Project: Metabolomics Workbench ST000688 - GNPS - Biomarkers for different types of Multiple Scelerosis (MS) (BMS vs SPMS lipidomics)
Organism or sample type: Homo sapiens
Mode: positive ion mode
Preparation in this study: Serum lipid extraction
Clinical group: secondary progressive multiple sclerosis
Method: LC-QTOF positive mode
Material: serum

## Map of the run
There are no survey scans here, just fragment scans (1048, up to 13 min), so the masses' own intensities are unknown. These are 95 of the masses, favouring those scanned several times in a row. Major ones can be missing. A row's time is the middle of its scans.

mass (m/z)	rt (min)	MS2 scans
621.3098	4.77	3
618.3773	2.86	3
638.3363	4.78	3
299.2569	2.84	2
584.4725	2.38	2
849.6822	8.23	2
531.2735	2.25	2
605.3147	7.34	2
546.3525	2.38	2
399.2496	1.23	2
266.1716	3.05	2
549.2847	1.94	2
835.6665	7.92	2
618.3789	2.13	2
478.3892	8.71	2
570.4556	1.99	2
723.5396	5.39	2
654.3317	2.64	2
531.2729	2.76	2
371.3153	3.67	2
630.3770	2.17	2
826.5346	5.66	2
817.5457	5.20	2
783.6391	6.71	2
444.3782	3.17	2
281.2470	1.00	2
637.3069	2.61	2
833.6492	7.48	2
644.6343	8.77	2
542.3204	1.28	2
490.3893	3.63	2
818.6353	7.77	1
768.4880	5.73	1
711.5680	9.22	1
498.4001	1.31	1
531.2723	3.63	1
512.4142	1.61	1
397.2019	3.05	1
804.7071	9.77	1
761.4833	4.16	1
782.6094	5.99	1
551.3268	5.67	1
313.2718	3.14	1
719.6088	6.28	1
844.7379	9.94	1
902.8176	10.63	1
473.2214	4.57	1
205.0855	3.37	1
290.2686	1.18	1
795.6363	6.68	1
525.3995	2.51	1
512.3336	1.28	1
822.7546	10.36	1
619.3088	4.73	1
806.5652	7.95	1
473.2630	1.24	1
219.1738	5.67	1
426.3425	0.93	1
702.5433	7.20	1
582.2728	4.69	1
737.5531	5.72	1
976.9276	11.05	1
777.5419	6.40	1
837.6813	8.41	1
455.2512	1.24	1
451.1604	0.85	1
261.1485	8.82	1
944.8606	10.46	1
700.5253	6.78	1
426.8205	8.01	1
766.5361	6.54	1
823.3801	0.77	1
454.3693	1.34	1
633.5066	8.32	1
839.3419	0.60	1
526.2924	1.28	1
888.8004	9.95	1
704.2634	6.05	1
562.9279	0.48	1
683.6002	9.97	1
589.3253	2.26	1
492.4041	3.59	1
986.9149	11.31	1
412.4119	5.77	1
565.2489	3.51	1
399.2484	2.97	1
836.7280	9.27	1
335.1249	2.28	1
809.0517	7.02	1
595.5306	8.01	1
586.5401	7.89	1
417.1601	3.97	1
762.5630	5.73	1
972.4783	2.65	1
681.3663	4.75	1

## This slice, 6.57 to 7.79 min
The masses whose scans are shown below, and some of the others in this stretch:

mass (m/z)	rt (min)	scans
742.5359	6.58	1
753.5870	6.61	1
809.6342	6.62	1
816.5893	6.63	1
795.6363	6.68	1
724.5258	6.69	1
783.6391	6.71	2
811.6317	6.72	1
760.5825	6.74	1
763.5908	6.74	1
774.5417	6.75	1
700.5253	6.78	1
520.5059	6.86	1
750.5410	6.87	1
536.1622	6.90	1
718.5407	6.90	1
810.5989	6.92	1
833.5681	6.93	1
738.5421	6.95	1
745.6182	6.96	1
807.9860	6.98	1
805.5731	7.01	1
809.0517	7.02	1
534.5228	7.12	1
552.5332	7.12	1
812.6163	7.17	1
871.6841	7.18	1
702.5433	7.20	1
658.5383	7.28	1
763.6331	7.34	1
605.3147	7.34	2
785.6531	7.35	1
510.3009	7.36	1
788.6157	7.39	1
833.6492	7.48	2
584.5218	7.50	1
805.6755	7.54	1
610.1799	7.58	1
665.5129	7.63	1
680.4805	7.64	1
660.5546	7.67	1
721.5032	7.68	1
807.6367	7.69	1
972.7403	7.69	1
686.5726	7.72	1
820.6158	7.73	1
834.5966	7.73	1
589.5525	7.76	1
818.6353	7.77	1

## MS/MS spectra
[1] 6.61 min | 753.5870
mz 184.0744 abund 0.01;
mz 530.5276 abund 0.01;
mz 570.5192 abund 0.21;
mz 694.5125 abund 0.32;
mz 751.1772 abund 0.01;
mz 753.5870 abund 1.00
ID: Lipid SM 36:1;O2 (C41H83N2O6P, [M+Na]+); chains and positions are not fixed. Estimated probability 0.95.

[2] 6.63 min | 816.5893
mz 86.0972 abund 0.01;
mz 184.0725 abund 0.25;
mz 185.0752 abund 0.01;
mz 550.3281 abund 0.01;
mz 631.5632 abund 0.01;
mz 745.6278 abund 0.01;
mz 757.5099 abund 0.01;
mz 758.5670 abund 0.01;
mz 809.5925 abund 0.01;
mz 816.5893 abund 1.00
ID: Ion C48H83NO7P+, likely [M+H]+ of C48H82NO7P; structure open. Estimated probability 0.80.

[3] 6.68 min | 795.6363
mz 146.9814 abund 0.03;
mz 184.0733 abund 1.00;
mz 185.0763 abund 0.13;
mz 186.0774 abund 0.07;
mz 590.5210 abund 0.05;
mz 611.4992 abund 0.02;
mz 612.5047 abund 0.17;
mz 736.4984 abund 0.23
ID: Probably SM 41:4;O2, C46H87N2O6P, as [M+H]+. Estimated probability 0.85.

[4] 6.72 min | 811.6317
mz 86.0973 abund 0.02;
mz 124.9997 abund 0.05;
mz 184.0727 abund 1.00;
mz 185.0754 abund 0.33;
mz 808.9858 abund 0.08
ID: Ion formula probably C46H88N2O7P+. Estimated probability 0.60.

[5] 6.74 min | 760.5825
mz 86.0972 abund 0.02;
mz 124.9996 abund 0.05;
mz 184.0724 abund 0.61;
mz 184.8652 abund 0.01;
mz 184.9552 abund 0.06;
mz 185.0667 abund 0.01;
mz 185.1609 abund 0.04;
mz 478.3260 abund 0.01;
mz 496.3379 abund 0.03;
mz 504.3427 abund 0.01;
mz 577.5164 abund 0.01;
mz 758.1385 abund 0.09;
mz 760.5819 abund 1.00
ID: [M+H]+ of PC 34:1, C42H82NO8P (rule-based lipid annotation).

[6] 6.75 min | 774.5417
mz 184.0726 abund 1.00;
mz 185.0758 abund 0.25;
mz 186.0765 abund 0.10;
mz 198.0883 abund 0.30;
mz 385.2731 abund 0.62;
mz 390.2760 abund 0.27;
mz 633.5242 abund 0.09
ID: Peaks explained: 390.2760 C20H41NO4P+, 198.0883 C6H17NO4P+, 184.0726 C5H15NO4P+. Ion formula C45H77NO7P+; adduct and structure open. Estimated probability 0.99. Class: Glycerophospholipids.

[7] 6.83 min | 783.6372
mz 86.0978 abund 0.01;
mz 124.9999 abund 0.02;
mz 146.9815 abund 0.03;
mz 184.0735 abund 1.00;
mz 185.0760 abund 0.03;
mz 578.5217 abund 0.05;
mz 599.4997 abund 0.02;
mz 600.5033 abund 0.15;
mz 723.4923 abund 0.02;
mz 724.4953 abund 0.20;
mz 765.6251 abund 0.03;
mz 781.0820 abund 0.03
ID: Ion C45H88N2O6P+, likely [M+H]+ of C45H87N2O6P; structure open. Estimated probability 0.98. Class: Sphingolipids.

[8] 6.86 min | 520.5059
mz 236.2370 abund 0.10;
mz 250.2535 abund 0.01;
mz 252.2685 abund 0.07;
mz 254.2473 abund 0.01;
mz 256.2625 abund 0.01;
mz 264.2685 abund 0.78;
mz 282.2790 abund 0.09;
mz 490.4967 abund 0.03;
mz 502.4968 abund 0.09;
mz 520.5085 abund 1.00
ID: Fragments: 264.2685 C18H34N+, 236.2370 C16H30N+. Lipid: Cer 18:1;O2/16:0 (C34H67NO3, [M+H-H2O]+).

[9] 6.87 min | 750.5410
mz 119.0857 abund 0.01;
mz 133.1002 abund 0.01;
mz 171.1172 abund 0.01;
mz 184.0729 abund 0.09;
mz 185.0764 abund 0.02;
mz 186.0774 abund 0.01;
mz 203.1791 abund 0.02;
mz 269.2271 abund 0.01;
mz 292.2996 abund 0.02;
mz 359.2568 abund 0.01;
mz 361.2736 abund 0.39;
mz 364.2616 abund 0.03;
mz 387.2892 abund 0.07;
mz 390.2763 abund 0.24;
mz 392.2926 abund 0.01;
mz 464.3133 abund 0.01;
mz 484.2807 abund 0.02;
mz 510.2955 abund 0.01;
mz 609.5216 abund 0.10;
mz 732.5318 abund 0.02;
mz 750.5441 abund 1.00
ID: Ion formula C43H77NO7P+; adduct and structure open. Estimated probability 0.99. Class: Glycerophospholipids.

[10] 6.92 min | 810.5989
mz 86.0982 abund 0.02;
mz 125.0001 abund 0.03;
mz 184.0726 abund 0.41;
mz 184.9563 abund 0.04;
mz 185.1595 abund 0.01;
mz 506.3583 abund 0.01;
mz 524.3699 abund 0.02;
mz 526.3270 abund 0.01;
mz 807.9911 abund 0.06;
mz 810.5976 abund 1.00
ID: Lipid: PC 38:4 (C46H84NO8P, [M+H]+).

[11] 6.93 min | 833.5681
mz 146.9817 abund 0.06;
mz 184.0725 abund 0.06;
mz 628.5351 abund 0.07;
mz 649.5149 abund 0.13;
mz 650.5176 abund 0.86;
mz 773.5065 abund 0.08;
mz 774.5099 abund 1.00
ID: Ion formula probably C46H83NaO9P+. This ion alone may not settle the call.

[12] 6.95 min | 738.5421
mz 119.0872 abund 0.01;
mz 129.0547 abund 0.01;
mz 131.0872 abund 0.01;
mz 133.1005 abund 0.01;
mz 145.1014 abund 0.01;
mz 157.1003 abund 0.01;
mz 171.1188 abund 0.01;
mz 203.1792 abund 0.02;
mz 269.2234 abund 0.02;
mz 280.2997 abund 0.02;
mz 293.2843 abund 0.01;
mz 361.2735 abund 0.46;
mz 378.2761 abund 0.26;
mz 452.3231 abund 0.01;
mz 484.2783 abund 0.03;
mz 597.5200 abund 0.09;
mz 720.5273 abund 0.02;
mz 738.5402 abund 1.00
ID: Ion C42H77NO7P+, likely [M+H]+ of C42H76NO7P; structure open. Estimated probability 0.99. Class: Glycerophospholipids.

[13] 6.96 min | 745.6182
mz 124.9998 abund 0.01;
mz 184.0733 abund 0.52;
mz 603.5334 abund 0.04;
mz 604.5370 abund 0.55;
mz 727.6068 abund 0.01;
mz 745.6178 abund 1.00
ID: Lipid: SM 37:1;O2 (C42H85N2O6P, [M+H]+).

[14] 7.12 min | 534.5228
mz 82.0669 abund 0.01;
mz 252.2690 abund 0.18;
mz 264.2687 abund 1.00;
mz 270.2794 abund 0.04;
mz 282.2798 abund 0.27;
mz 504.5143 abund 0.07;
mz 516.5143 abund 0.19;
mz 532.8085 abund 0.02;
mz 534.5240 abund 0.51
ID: Peaks explained: 516.5143 C35H66NO+, 282.2798 C18H36NO+, 264.2687 C18H34N+. Ion formula C35H68NO2+; adduct and structure open. Estimated probability 1.00. Class: Sphingolipids.

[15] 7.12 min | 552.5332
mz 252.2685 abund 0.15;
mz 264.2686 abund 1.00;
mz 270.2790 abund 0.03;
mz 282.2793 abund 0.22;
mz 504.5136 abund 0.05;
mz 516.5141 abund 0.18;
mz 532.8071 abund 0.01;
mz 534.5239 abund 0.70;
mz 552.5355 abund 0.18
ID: Assigned ions: 534.5239 C35H68NO2+, 516.5141 C35H66NO+, 504.5136 C34H66NO+, 282.2793 C18H36NO+, 264.2686 C18H34N+, 252.2685 C17H34N+. Lipid: Cer 18:1;O2/17:0 (C35H69NO3, [M+H]+).

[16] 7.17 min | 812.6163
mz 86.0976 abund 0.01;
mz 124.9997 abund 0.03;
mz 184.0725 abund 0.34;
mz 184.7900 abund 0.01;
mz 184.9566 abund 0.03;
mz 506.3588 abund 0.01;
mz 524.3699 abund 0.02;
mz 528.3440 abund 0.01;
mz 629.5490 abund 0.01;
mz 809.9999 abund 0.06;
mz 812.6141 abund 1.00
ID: Assigned ions: 524.3699 C26H55NO7P+, 184.0725 C5H15NO4P+, 124.9997 C2H6O4P+. [M+H]+ of PC 38:3, C46H86NO8P (rule-based lipid annotation).

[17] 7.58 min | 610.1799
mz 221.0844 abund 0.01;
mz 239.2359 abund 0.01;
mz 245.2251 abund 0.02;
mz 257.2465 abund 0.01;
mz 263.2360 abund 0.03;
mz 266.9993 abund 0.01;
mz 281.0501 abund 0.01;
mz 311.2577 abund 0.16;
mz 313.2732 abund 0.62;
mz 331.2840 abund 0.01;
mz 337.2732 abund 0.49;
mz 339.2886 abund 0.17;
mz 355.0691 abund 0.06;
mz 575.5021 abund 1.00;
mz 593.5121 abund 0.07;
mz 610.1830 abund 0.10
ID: Reads as siloxane background ion. This scan alone may not settle the call. Estimated probability 0.92.

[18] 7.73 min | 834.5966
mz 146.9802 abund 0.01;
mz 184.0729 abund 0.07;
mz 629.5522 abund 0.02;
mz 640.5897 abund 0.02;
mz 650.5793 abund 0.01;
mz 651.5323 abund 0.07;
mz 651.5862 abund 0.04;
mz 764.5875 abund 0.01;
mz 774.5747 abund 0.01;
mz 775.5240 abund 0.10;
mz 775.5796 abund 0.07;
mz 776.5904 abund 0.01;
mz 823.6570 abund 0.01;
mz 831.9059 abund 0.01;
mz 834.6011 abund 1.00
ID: Neutral losses: C3H9N to 775.5240, C2H4O2 to 774.5747.

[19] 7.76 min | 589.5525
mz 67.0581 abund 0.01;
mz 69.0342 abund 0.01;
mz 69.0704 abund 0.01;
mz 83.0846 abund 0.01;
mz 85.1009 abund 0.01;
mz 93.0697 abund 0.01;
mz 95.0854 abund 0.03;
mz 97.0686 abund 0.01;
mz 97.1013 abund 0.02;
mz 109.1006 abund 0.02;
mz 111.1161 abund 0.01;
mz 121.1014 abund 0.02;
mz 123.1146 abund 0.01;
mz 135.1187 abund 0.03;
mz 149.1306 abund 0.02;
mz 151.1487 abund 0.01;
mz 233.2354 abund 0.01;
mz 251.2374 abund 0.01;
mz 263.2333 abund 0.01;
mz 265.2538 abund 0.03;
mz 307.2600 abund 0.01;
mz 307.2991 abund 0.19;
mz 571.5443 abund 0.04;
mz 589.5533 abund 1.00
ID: Assigned product ions: 571.5443 C39H71O2+, 307.2991 C21H39O+, 265.2538 C18H33O+. Ion formula probably C39H73O3+. Estimated probability 0.67.

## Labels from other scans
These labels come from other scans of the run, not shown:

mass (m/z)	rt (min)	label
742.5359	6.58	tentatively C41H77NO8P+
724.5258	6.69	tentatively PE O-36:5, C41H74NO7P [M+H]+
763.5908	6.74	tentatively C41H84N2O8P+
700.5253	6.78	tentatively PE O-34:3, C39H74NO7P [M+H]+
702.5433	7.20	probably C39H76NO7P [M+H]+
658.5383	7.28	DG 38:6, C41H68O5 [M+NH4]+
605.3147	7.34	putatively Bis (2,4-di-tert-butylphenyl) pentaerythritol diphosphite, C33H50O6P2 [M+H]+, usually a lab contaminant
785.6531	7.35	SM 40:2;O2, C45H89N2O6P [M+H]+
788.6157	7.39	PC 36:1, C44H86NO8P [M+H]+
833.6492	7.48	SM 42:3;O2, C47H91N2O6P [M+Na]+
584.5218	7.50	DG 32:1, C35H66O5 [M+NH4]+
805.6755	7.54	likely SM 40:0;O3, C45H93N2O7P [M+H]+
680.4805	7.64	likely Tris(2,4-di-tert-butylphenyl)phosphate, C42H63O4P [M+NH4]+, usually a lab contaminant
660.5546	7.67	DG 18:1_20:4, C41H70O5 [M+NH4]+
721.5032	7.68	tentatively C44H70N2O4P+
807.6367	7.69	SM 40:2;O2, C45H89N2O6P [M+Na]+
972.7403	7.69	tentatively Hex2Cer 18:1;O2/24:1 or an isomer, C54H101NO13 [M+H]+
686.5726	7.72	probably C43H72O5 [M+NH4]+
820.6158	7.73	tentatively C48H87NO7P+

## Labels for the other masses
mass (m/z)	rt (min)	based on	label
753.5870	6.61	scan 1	SM 36:1;O2, C41H83N2O6P [M+Na]+
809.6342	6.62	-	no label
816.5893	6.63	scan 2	probably C48H82NO7P [M+H]+
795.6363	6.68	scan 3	likely SM 41:4;O2, C46H87N2O6P [M+H]+
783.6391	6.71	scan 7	probably C45H87N2O6P [M+H]+
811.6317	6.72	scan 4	tentatively C46H88N2O7P+
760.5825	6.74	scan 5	PC 34:1, C42H82NO8P [M+H]+
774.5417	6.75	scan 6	C45H77NO7P+
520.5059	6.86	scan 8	Cer 18:1;O2/16:0, C34H67NO3 [M+H-H2O]+
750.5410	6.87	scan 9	C43H77NO7P+
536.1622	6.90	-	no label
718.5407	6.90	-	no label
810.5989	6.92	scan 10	PC 38:4, C46H84NO8P [M+H]+
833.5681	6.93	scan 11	tentatively C46H83NaO9P+
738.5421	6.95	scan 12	probably C42H76NO7P [M+H]+
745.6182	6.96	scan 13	SM 37:1;O2, C42H85N2O6P [M+H]+
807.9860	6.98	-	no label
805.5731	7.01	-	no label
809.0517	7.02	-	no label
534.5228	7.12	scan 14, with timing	probably [M+H-H2O]+ of the molecule that gives 552.5332 (Cer 18:1;O2/17:0)
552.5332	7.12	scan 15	Cer 18:1;O2/17:0, C35H69NO3 [M+H]+
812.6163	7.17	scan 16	PC 38:3, C46H86NO8P [M+H]+
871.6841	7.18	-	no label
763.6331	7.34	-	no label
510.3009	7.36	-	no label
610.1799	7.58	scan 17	probably a siloxane background ion
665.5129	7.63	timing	probably [M+Na]+ of the molecule that gives 660.5546 (DG 18:1_20:4)
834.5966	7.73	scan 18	no label
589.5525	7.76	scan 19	tentatively C39H73O3+
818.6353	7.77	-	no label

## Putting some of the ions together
- At 7.12 min, 2 masses probably come from one molecule, Cer 18:1;O2/17:0 (C35H69NO3): 552.5332 [M+H]+ and 534.5228 [M+H-H2O]+.
- At 7.67 min, 2 masses probably come from one molecule, DG 18:1_20:4 (C41H70O5): 660.5546 [M+NH4]+ and 665.5129 [M+Na]+.